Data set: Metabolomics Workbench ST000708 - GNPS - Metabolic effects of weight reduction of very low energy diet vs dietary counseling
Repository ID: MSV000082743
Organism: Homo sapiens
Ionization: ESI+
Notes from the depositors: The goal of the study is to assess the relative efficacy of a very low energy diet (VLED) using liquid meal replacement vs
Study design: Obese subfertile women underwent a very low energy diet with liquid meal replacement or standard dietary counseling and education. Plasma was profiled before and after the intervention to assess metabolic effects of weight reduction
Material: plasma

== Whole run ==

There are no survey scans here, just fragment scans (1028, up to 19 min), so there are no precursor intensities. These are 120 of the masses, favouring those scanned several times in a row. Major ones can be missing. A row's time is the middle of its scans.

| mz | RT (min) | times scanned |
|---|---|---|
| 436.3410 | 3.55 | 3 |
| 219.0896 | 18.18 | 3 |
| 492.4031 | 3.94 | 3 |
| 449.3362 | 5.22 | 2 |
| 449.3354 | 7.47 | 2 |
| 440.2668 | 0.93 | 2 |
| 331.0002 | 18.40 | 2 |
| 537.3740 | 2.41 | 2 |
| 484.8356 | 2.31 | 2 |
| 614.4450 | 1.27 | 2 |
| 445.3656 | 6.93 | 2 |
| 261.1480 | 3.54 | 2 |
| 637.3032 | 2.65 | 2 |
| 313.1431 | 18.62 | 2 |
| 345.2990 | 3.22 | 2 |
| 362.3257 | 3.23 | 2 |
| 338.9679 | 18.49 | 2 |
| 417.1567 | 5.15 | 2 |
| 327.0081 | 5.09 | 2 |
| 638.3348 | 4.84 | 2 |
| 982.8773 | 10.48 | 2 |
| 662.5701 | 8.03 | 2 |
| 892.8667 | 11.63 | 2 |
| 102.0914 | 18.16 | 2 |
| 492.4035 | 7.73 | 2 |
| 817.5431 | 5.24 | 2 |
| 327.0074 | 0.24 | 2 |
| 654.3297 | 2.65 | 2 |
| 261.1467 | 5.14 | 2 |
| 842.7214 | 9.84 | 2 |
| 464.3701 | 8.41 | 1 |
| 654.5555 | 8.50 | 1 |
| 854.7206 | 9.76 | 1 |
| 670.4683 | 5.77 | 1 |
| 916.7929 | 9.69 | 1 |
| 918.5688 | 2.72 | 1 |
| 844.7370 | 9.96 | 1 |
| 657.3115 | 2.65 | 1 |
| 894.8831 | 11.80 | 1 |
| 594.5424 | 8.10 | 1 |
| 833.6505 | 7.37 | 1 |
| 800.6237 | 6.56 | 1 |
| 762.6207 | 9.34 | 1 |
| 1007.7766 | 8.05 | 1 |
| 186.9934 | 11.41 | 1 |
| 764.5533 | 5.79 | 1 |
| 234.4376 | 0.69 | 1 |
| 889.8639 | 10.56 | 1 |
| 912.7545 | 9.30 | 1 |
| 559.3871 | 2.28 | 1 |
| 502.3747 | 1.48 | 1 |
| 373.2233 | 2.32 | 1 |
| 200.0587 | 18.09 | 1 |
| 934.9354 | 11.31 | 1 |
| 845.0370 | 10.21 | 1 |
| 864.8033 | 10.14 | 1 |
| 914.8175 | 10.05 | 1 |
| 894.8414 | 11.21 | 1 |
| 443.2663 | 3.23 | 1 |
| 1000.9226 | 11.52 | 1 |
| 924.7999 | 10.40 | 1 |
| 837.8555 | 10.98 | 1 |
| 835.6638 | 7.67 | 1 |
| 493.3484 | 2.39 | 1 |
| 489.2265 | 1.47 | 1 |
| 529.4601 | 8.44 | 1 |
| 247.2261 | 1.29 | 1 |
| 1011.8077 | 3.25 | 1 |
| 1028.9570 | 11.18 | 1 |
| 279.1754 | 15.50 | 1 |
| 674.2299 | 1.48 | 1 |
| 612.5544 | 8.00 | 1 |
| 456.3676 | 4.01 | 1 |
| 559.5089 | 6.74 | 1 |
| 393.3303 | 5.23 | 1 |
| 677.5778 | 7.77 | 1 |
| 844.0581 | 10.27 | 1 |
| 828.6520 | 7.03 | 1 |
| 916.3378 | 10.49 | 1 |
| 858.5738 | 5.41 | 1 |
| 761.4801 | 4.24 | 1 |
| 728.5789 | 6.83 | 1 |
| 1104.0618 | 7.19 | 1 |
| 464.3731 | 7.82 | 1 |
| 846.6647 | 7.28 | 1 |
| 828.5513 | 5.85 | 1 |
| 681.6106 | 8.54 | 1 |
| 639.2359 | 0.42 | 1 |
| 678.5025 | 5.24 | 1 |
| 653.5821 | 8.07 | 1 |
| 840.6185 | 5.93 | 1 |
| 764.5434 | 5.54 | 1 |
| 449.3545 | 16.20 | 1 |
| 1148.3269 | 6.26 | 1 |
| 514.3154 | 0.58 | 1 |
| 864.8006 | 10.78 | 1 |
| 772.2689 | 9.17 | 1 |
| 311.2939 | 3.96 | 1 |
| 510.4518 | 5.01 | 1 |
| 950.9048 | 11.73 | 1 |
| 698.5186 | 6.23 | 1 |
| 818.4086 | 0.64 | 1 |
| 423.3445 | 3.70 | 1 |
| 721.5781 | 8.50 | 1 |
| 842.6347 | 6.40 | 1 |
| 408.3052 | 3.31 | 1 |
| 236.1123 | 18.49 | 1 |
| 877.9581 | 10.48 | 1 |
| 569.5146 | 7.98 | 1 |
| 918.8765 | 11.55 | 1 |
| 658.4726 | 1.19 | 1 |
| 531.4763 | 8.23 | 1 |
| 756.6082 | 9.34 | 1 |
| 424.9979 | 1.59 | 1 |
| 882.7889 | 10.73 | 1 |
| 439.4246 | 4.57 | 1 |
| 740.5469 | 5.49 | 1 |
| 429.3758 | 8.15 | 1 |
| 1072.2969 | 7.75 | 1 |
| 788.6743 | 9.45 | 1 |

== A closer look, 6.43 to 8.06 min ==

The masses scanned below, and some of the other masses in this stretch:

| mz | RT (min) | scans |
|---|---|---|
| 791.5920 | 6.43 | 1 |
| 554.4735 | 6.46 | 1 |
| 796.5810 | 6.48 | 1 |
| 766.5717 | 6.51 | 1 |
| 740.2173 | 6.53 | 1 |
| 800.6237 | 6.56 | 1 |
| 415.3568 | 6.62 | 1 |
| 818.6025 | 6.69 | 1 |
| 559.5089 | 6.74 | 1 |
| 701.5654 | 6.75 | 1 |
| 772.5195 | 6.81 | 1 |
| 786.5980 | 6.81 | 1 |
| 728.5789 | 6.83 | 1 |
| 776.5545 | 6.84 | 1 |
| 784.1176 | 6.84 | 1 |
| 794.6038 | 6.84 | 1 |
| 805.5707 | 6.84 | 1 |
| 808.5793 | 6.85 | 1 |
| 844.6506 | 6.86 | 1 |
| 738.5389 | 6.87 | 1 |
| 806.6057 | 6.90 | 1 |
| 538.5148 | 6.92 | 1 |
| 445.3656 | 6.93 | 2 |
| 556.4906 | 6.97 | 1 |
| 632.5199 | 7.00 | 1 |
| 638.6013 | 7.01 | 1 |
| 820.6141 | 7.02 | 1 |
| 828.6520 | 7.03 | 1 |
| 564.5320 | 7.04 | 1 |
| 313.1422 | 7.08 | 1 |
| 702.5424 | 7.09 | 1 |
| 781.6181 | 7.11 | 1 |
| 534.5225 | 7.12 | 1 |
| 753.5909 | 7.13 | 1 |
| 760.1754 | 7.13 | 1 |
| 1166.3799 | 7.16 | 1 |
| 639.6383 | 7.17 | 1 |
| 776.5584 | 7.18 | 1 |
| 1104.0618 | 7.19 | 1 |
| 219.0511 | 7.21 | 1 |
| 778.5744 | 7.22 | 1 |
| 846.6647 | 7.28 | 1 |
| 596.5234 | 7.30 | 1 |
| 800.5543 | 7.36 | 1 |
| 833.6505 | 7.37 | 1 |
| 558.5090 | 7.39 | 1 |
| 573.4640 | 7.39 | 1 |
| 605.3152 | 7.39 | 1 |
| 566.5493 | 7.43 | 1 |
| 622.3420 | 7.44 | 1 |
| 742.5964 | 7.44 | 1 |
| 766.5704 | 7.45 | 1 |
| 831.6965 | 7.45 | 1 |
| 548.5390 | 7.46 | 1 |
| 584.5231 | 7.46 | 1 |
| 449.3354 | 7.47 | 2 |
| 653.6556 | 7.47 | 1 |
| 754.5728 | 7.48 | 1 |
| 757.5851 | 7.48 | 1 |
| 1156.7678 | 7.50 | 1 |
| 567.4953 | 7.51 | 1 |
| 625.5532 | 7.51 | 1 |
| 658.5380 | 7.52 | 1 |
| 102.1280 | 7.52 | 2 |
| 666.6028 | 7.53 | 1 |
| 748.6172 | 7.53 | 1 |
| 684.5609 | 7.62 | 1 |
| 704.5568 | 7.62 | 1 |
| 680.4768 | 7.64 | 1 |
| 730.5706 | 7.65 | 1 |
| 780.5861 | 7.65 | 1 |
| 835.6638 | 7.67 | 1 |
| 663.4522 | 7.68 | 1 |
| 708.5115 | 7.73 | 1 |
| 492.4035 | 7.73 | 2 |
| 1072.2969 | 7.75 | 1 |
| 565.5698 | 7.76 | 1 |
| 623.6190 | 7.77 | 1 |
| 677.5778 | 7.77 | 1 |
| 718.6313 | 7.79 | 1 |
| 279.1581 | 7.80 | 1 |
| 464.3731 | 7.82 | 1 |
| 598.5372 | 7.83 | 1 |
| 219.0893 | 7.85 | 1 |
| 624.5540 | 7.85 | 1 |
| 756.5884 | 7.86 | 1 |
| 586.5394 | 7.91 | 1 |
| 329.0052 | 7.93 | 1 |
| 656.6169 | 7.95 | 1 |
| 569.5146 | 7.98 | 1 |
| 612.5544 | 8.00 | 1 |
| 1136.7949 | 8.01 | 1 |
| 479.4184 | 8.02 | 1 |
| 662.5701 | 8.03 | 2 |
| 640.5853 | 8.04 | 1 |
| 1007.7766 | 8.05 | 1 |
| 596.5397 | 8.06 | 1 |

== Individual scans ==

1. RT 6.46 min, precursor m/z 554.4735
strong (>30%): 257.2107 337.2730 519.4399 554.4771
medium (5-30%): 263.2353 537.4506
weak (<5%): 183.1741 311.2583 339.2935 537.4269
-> [M+NH4]+ of DG 12:0_18:2, C33H60O5 (rule-based lipid annotation). Double-bond positions are not determined.
Fragment ions: 554.4771: C33H64NO5+ precursor; 537.4506: C33H61O5+ (loss of NH3); 519.4399: C33H59O4+ (loss of H2O + NH3); 337.2730: C21H37O3+; 311.2583: C19H35O3+; 263.2353: C18H31O+; 257.2107: C15H29O3+

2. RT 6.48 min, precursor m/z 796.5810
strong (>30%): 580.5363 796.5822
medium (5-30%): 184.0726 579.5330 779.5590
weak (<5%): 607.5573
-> Best ion formula, uncertain: C45H83NO8P+. (p = 0.65).
Fragment ions: 796.5822: C45H83NO8P+ precursor; 779.5590: C45H80O8P+ (loss of NH3); 579.5330: C37H71O4+; 184.0726: C5H15NO4P+

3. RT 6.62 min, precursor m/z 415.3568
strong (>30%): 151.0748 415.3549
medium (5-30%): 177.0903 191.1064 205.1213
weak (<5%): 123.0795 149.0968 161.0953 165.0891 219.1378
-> Ion formula C28H47O2+; adduct and structure open. (p = 0.99).
Fragment ions: 415.3549: C28H47O2+ precursor; 219.1378: C14H19O2+; 205.1213: C13H17O2+; 191.1064: C12H15O2+; 177.0903: C11H13O2+; 151.0748: C9H11O2+; 123.0795: C8H11O+

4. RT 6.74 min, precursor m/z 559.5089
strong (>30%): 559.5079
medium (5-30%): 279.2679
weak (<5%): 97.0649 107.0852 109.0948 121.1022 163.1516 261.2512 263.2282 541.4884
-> Small ions: 107.0852 C8H11+, 97.0649 C6H9O+. Formula candidates: C37H67O3+, score 0.41. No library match.

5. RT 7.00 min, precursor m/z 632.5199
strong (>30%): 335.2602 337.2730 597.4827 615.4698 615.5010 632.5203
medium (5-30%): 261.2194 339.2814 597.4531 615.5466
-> Ion formula C39H70NO5+; adduct and structure open. (p = 1.00). Likely class: Glycerolipids.
Fragment ions: 632.5203: C39H70NO5+ precursor; 615.5010: C39H67O5+ (loss of NH3); 597.4827: C39H65O4+ (loss of H2O + NH3); 337.2730: C21H37O3+; 335.2602: C24H33N+•; 261.2194: C18H29O+

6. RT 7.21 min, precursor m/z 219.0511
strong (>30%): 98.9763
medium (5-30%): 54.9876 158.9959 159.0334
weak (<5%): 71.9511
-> Likely metal adduct ion. (p = 0.60)

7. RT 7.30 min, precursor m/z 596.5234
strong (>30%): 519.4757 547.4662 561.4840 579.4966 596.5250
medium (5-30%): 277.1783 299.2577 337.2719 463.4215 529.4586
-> [M+NH4]+ of DG 33:2, C36H66O5 (rule-based lipid annotation). Sum composition; the individual chains are not resolved.
Fragment ions: 596.5250: C36H70NO5+ precursor; 579.4966: C36H67O5+ (loss of NH3); 561.4840: C36H65O4+ (loss of H2O + NH3); 529.4586: C35H61O3+; 519.4757: C34H63O3+ (loss of C2H7NO2); 337.2719: C21H37O3+; 299.2577: C18H35O3+; 277.1783: C17H25O3+

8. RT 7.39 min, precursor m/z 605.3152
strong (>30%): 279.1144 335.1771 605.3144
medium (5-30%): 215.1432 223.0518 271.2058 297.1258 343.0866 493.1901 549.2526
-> Tentative: Bis (2,4-di-tert-butylphenyl) pentaerythritol diphosphite (C33H50O6P2, [M+H]+), CC(C)(C)c1ccc(OP2OCC3(CO2)COP(Oc2ccc(C(C)(C)C)cc2C(C)(C)C)OC3)c(C(C)(C)C)c1, or a close isomer.
Fragment ions: 605.3144: C33H51O6P2+ precursor; 335.1771: C19H28O3P+; 271.2058: C19H27O+; 223.0518: C11H12O3P+; 215.1432: C15H19O+

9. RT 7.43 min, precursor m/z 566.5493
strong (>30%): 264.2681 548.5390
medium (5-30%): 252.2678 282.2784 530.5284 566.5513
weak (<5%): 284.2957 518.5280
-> [M+H]+ of Cer 18:1;O2/18:0, C36H71NO3 (rule-based lipid annotation). Double-bond positions are not determined.
Fragment ions: 566.5513: C36H72NO3+ precursor; 548.5390: C36H70NO2+ (loss of H2O); 530.5284: C36H68NO+ (loss of 2 H2O); 282.2784: C18H36NO+; 264.2681: C18H34N+; 252.2678: C17H34N+

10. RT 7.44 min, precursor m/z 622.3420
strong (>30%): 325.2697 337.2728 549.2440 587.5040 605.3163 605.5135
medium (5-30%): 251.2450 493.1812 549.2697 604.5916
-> Elutes with scan 8, and the two masses fit one molecule, C33H50O6P2, as [M+H]+ there and [M+NH4]+ here. That would make the ion C33H54NO6P2+.

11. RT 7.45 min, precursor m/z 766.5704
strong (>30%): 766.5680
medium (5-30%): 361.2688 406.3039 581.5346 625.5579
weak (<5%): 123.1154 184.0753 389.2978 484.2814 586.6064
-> Ion formula C44H81NO7P+; adduct and structure open. (p = 0.98). Likely class: Glycerophospholipids.
Fragment ions: 766.5680: C44H81NO7P+ precursor; 625.5579: C42H73O3+; 484.2814: C25H43NO6P+; 406.3039: C25H42O4+•; 184.0753: C12H10NO+; 123.1154: C9H15+

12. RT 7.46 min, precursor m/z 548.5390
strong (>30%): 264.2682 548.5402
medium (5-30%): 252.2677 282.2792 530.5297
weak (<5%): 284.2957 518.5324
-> Appears at about the same time as scan 9, and together they fit one molecule, C36H71NO3, as [M+H]+ there and [M+H-H2O]+ here. The ion is then C36H70NO2+.
Fragment ions: 548.5402: C36H70NO2+ precursor; 530.5297: C36H68NO+ (loss of H2O); 282.2792: C18H36NO+; 264.2682: C18H34N+; 252.2677: C17H34N+

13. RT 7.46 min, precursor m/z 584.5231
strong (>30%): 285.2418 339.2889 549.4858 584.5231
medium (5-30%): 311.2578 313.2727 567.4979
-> Lipid: DG 32:1 (C35H66O5, [M+NH4]+).
Fragment ions: 584.5231: C35H70NO5+ precursor; 567.4979: C35H67O5+ (loss of NH3); 549.4858: C35H65O4+ (loss of H2O + NH3); 339.2889: C21H39O3+; 313.2727: C19H37O3+; 311.2578: C19H35O3+; 285.2418: C17H33O3+

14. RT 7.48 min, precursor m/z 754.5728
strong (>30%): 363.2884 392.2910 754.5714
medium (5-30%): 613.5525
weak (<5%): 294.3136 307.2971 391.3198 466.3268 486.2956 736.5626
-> Ion formula C43H81NO7P+; adduct and structure open. (p = 1.00). Likely class: Glycerophospholipids.
Fragment ions: 754.5714: C43H81NO7P+ precursor; 736.5626: C43H79NO6P+ (loss of H2O); 613.5525: C41H73O3+; 486.2956: C25H45NO6P+; 363.2884: C23H39O3+

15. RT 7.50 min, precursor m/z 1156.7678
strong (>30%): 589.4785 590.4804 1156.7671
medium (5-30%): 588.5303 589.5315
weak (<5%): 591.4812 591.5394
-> Ion formula C60H111NNaO18+; adduct and structure open. This ion alone may not settle the call. Some main peaks are unassigned, so the spectrum may be mixed.

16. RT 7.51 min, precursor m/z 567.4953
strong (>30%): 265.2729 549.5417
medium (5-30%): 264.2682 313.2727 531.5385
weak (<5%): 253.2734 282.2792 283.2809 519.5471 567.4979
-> Elutes with scan 13, and together they fit one molecule, C35H66O5, as [M+NH4]+ there and [M+H]+ here. The ion is then C35H67O5+.

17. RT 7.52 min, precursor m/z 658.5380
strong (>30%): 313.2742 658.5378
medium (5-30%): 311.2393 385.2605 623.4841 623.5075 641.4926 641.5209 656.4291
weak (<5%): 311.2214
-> Best ion formula, uncertain: C41H72NO5+.
Fragment ions: 658.5378: C41H72NO5+ precursor; 385.2605: C24H35NO3+•; 313.2742: C19H37O3+; 311.2214: C18H31O4+

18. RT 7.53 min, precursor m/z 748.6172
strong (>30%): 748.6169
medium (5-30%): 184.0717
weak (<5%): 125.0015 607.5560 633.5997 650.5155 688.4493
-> ether phosphatidylcholine; PC O-34:0; C42H86NO7P; [M+H]+.
Fragment ions: 748.6169: C42H87NO7P+ precursor; 184.0717: C5H15NO4P+

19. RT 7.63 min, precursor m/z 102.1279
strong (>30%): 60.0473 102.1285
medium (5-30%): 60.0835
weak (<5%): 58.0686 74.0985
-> Best ion formula, uncertain: C6H16N+.

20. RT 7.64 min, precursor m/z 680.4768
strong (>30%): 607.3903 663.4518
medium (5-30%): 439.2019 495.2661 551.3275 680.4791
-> [M+NH4]+ of C42H63O4P, probably Tris(2,4-di-tert-butylphenyl)phosphate, CC(C)(C)c1ccc(OP(=O)(Oc2ccc(C(C)(C)C)cc2C(C)(C)C)Oc2ccc(C(C)(C)C)cc2C(C)(C)C)c(C(C)(C)C)c1. (p = 0.73). Likely class: Organic phosphoric acids and derivatives.
Fragment ions: 680.4791: C42H67NO4P+ precursor; 663.4518: C42H64O4P+ (loss of NH3); 607.3903: C38H56O4P+ (loss of C4H11N); 551.3275: C34H48O4P+; 495.2661: C30H40O4P+; 439.2019: C26H32O4P+
Ranked candidates for C42H63O4P [M+NH4]+: Tris(2,4-di-tert-butylphenyl)phosphate, CC(C)(C)c1ccc(OP(=O)(Oc2ccc(C(C)(C)C)cc2C(C)(C)C)Oc2ccc(C(C)(C)C)cc2C(C)(C)C)c(C(C)(C)C)c1 (0.73); tris(3,5-ditert-butylphenyl) phosphate, CC(C)(C)c1cc(OP(=O)(Oc2cc(C(C)(C)C)cc(C(C)(C)C)c2)Oc2cc(C(C)(C)C)cc(C(C)(C)C)c2)cc(C(C)(C)C)c1 (0.04); not listed (0.23)

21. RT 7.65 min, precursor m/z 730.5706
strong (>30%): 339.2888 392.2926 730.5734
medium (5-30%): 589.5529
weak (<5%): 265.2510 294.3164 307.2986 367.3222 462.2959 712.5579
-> A weak lead: PE O-36:2, C41H80NO7P, [M+H]+. (p = 0.55).
Fragment ions: 730.5734: C41H81NO7P+ precursor; 589.5529: C39H73O3+; 462.2959: C23H45NO6P+; 339.2888: C21H39O3+; 307.2986: C21H39O+

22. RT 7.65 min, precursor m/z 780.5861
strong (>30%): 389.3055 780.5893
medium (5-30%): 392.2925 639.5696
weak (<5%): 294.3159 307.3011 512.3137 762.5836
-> A weak lead: PE O-40:5, C45H82NO7P, [M+H]+. (p = 0.52).
Fragment ions: 780.5893: C45H83NO7P+ precursor; 639.5696: C43H75O3+; 512.3137: C27H47NO6P+; 389.3055: C25H41O3+

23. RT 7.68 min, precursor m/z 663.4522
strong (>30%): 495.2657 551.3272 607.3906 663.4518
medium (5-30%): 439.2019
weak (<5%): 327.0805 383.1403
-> Elutes with scan 20, and the two masses fit one molecule, C42H63O4P, as [M+NH4]+ there and [M+H]+ here. C42H63O4P, seen as [M+H]+. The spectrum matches Tris(2,4-di-tert-butylphenyl)phosphate, CC(C)(C)c1ccc(OP(=O)(Oc2ccc(C(C)(C)C)cc2C(C)(C)C)Oc2ccc(C(C)(C)C)cc2C(C)(C)C)c(C(C)(C)C)c1 (MSI level 2). Belongs to Organic phosphoric acids and derivatives.
Fragment ions: 663.4518: C42H64O4P+ precursor; 607.3906: C38H56O4P+ (loss of C4H8); 551.3272: C34H48O4P+; 495.2657: C30H40O4P+; 439.2019: C26H32O4P+; 383.1403: C22H24O4P+

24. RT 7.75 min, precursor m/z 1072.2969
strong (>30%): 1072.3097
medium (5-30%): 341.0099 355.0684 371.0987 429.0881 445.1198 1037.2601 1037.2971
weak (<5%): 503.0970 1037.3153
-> Likely siloxane background ion. (p = 0.95)

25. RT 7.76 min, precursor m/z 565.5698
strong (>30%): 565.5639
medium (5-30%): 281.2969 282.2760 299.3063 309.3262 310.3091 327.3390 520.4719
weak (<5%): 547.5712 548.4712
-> Best ion formula, uncertain: C36H73N2O2+. A better scan would help confirm this.

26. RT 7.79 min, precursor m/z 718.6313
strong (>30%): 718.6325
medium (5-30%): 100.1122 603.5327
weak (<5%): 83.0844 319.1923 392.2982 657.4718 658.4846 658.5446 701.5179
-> Small ions: 100.1122 C6H14N+, 83.0844 C6H11+. No formula scored well. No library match.

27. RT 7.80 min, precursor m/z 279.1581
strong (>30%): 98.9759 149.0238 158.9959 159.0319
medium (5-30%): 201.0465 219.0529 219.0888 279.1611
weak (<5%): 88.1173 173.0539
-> Reads as calcium adduct ion (CaC10H27N2O4+). (p = 0.73)

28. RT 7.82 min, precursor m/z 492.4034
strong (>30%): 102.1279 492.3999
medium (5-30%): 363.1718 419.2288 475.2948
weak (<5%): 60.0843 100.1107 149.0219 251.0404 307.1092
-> Small ions: 102.1279 C6H16N+. Formula candidates: C30H54NO4+, score 0.26. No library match.

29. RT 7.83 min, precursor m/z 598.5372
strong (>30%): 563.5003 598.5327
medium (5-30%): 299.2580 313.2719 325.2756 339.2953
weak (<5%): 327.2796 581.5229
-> Ion C36H72NO5+, likely [M+NH4]+ of C36H68O5; structure open. (p = 0.99). Likely class: Glycerolipids.
Fragment ions: 598.5327: C36H72NO5+ precursor; 563.5003: C36H67O4+ (loss of H2O + NH3); 325.2756: C23H35N+•; 313.2719: C19H37O3+; 299.2580: C18H35O3+

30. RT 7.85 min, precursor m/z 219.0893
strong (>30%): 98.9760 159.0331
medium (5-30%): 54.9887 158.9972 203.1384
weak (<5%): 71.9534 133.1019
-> Likely metal adduct ion. (p = 0.71)

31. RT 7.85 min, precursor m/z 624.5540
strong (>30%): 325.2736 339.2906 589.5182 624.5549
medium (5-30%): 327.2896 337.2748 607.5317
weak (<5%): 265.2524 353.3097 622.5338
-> Ion formula C38H74NO5+; adduct and structure open. (p = 1.00). Likely class: Glycerolipids.
Fragment ions: 624.5549: C38H74NO5+ precursor; 607.5317: C38H71O5+ (loss of NH3); 589.5182: C38H69O4+ (loss of H2O + NH3); 327.2896: C20H39O3+; 325.2736: C20H37O3+

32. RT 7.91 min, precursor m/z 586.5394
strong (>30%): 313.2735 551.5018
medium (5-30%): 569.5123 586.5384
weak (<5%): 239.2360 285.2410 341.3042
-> diacylglycerol; DG 16:0_16:0; C35H68O5; [M+NH4]+. The spectrum gives chain length, not branching or attachment site.
Fragment ions: 586.5384: C35H72NO5+ precursor; 569.5123: C35H69O5+ (loss of NH3); 551.5018: C35H67O4+ (loss of H2O + NH3); 313.2735: C19H37O3+

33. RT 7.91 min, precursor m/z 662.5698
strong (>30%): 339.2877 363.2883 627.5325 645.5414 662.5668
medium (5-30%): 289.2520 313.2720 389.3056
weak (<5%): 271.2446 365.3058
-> Fragments are those of a diacylglycerol. Mass fits DG 38:4, C41H72O5, as [M+NH4]+.
Fragment ions: 662.5668: C41H76NO5+ precursor; 645.5414: C41H73O5+ (loss of NH3); 627.5325: C41H71O4+ (loss of H2O + NH3); 389.3056: C25H41O3+; 365.3058: C23H41O3+; 363.2883: C23H39O3+; 339.2877: C21H39O3+; 313.2720: C19H37O3+; 289.2520: C20H33O+

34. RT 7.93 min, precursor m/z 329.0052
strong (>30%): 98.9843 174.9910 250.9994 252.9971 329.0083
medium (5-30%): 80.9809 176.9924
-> Best ion formula, uncertain: C9H19Cl3O4P+. The selected precursor is its M+2 isotope peak.

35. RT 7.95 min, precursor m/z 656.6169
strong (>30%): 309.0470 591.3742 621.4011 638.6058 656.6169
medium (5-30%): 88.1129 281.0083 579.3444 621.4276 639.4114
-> Best ion formula, uncertain: C40H82NO5+.

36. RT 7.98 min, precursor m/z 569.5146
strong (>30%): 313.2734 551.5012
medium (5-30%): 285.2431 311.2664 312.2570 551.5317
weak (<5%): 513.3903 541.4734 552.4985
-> Elutes with scan 32, and together they fit one molecule, C35H68O5, as [M+NH4]+ there and [M+H]+ here. The ion is then C35H69O5+.
Fragment ions: 551.5012: C35H67O4+ (loss of H2O); 313.2734: C19H37O3+; 285.2431: C17H33O3+

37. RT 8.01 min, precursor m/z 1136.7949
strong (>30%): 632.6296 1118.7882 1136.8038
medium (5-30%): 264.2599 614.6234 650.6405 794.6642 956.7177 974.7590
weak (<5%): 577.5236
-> Ion C60H114NO18+, likely [M+H]+ of C60H113NO18; structure open. (p = 0.93). Likely class: Sphingolipids.
Fragment ions: 1136.8038: C60H114NO18+ precursor; 1118.7882: C60H112NO17+ (loss of H2O); 974.7590: C58H104NO10+; 794.6642: C44H92NO10+; 650.6405: C42H84NO3+; 632.6296: C42H82NO2+
Ranked candidates for C60H113NO18 [M+H]+: CCCCCCCCCCCCCC=CC(O)C(COC1OC(COC2OC(CO)C(OC3OC(CO)C(O)C(O)C3O)C(O)C2O)C(O)C(O)C1O)NC(=O)CCCCCCCCCCCCCCCCCCCCCCC (0.23); CCCCCCCCCCCCCC=CC(O)C(COC1OC(CO)C(O)C(OC2OC(CO)C(O)C(O)C2O)C1OC1OC(CO)C(O)C(O)C1O)NC(=O)CCCCCCCCCCCCCCCCCCCCCCC (0.12); CCCCCCCCCCCCCC=CC(O)C(COC1OC(CO)C(OC2OC(CO)C(OC3OC(CO)C(O)C(O)C3O)C(O)C2O)C(O)C1O)NC(=O)CCCCCCCCCCCCCCCCCCCCCCC (0.12); iGb3Cer d18:1/24:0, CCCCCCCCCCCCCC=CC(O)C(COC1OC(CO)C(OC2OC(CO)C(O)C(OC3OC(CO)C(O)C(O)C3O)C2O)C(O)C1O)NC(=O)CCCCCCCCCCCCCCCCCCCCCCC (0.05); not listed (0.48)

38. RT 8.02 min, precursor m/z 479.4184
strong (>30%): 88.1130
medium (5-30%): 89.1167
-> [M+NH4]+ of C29H51NO3; probably CC(C)CCNC(=O)CCC(C)C1CCC2C3C(O)CC4CC(O)CCC4(C)C3CCC12C or a near isomer. (p = 0.74).
Fragment ions: 88.1130: C5H14N+
Ranked candidates for C29H51NO3 [M+NH4]+: CC(C)CCNC(=O)CCC(C)C1CCC2C3C(O)CC4CC(O)CCC4(C)C3CCC12C (0.35); not listed (0.65)

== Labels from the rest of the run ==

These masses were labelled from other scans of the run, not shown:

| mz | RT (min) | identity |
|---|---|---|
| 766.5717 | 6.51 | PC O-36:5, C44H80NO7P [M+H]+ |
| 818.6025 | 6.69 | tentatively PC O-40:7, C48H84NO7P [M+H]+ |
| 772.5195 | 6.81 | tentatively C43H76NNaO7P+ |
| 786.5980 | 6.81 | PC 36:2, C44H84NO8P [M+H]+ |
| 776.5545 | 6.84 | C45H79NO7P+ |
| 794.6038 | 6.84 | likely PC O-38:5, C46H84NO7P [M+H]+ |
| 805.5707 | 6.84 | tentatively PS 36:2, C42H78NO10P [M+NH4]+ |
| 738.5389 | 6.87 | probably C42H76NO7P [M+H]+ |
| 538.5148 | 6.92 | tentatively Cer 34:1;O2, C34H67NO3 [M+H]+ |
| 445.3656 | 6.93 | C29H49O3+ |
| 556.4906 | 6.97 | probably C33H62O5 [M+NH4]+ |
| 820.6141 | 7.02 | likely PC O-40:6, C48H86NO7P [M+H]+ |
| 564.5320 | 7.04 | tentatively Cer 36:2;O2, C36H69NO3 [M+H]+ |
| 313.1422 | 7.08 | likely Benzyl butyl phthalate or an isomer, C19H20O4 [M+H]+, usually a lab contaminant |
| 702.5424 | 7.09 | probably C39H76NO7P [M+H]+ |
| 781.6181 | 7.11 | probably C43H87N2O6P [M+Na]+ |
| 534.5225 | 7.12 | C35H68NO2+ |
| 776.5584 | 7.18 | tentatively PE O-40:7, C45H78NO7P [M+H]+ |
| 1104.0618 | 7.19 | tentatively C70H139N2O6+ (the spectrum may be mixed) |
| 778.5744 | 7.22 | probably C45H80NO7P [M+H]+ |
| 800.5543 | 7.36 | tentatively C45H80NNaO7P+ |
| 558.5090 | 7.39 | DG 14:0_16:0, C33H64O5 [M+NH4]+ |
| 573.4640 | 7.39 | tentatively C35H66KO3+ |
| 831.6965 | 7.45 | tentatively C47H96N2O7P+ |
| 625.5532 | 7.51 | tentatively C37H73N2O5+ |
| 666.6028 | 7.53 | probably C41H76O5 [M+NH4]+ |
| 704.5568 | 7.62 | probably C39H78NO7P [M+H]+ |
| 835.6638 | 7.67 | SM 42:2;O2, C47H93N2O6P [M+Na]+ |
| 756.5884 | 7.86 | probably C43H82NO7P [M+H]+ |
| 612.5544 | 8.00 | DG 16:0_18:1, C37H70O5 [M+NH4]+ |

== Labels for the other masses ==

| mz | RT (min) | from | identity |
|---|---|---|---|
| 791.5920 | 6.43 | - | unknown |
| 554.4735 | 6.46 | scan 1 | DG 12:0_18:2, C33H60O5 [M+NH4]+ |
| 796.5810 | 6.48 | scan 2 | tentatively C45H83NO8P+ |
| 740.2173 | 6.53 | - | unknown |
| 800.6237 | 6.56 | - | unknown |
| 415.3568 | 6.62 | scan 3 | C28H47O2+ |
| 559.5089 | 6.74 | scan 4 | unknown |
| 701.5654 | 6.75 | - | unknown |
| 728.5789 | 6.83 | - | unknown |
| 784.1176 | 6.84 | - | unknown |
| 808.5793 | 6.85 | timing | probably [M+Na]+ of the molecule that gives 786.5980 (PC 36:2) |
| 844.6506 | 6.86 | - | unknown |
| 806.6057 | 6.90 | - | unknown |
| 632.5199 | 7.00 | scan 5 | C39H70NO5+ |
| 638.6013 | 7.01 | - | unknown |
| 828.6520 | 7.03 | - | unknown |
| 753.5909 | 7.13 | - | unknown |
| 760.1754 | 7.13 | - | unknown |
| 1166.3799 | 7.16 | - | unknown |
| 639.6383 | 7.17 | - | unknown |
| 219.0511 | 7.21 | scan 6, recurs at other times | probably a metal adduct ion (perhaps background, or a peak's tail) |
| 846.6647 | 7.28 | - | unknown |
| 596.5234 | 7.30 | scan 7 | DG 33:2, C36H66O5 [M+NH4]+ |
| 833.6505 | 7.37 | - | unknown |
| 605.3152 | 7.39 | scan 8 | tentatively Bis (2,4-di-tert-butylphenyl) pentaerythritol diphosphite or an isomer, C33H50O6P2 [M+H]+, usually a lab contaminant |
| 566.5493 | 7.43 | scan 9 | Cer 18:1;O2/18:0, C36H71NO3 [M+H]+ |
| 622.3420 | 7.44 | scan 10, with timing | probably [M+NH4]+ of the molecule that gives 605.3152 (C33H50O6P2), usually a lab contaminant |
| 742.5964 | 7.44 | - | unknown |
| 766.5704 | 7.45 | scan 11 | C44H81NO7P+ |
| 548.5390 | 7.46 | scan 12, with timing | probably [M+H-H2O]+ of the molecule that gives 566.5493 (Cer 18:1;O2/18:0) |
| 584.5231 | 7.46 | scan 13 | DG 32:1, C35H66O5 [M+NH4]+ |
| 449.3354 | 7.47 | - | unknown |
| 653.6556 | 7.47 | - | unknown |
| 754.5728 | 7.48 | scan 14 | C43H81NO7P+ |
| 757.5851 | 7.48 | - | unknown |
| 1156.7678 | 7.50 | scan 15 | probably C60H111NNaO18+ (the spectrum may be mixed) |
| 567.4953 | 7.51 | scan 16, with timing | probably [M+H]+ of the molecule that gives 584.5231 (DG 32:1) |
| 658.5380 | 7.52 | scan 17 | tentatively C41H72NO5+ |
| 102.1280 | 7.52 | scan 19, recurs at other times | tentatively C6H16N+ (perhaps background, or a peak's tail) |
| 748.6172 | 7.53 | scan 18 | PC O-34:0, C42H86NO7P [M+H]+ |
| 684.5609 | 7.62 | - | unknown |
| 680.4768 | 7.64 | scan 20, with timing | probably [M+NH4]+ of the molecule that gives 663.4522 (putatively Tris(2,4-di-tert-butylphenyl)phosphate), usually a lab contaminant |
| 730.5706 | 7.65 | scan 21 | tentatively PE O-36:2, C41H80NO7P [M+H]+ |
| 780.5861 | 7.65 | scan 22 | tentatively PE O-40:5, C45H82NO7P [M+H]+ |
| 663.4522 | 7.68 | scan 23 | putatively Tris(2,4-di-tert-butylphenyl)phosphate, C42H63O4P [M+H]+, usually a lab contaminant |
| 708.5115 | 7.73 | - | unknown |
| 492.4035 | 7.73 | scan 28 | unknown |
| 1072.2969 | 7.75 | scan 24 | probably a siloxane background ion |
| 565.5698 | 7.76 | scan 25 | tentatively C36H73N2O2+ |
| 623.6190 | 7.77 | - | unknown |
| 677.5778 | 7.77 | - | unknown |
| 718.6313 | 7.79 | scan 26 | unknown |
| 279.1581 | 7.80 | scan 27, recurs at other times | probably a calcium adduct ion (perhaps background, or a peak's tail) |
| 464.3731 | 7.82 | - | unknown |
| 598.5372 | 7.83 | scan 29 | probably C36H68O5 [M+NH4]+ |
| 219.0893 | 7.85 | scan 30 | probably a metal adduct ion |
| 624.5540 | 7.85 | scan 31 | C38H74NO5+ |
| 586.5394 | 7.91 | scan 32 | DG 16:0_16:0, C35H68O5 [M+NH4]+ |
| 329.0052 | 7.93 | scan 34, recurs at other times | perhaps an isotope peak of C9H19Cl3O4P+ (perhaps background, or a peak's tail) |
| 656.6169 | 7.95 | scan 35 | tentatively C40H82NO5+ |
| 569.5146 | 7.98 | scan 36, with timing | probably [M+H]+ of the molecule that gives 586.5394 (DG 16:0_16:0) |
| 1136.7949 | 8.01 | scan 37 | probably C60H113NO18 [M+H]+ |
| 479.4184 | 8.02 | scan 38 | likely CC(C)CCNC(=O)CCC(C)C1CCC2C3C(O)CC4CC(O)CCC4(C)C3CCC12C or an isomer, C29H51NO3 [M+NH4]+ |
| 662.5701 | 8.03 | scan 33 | DG 38:4, C41H72O5 [M+NH4]+ |
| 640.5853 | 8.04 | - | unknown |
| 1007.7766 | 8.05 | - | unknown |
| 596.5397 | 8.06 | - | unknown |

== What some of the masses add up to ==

- At 6.81 min, 2 masses probably come from one molecule, PC 36:2 (C44H84NO8P): 786.5980 [M+H]+ and 808.5793 [M+Na]+.
- At 7.39 min, 2 masses probably come from one molecule, tentatively Bis (2,4-di-tert-butylphenyl) pentaerythritol diphosphite or an isomer (C33H50O6P2), usually a lab contaminant: 605.3152 [M+H]+ and 622.3420 [M+NH4]+.
- At 7.43 min, 2 masses probably come from one molecule, Cer 18:1;O2/18:0 (C36H71NO3): 566.5493 [M+H]+ and 548.5390 [M+H-H2O]+.
- At 7.46 min, 2 masses probably come from one molecule, DG 32:1 (C35H66O5): 584.5231 [M+NH4]+ and 567.4953 [M+H]+.
- At 7.68 min, 2 masses probably come from one molecule, putatively Tris(2,4-di-tert-butylphenyl)phosphate (C42H63O4P), usually a lab contaminant: 663.4522 [M+H]+ and 680.4768 [M+NH4]+.
- At 7.91 min, 2 masses probably come from one molecule, DG 16:0_16:0 (C35H68O5): 586.5394 [M+NH4]+ and 569.5146 [M+H]+.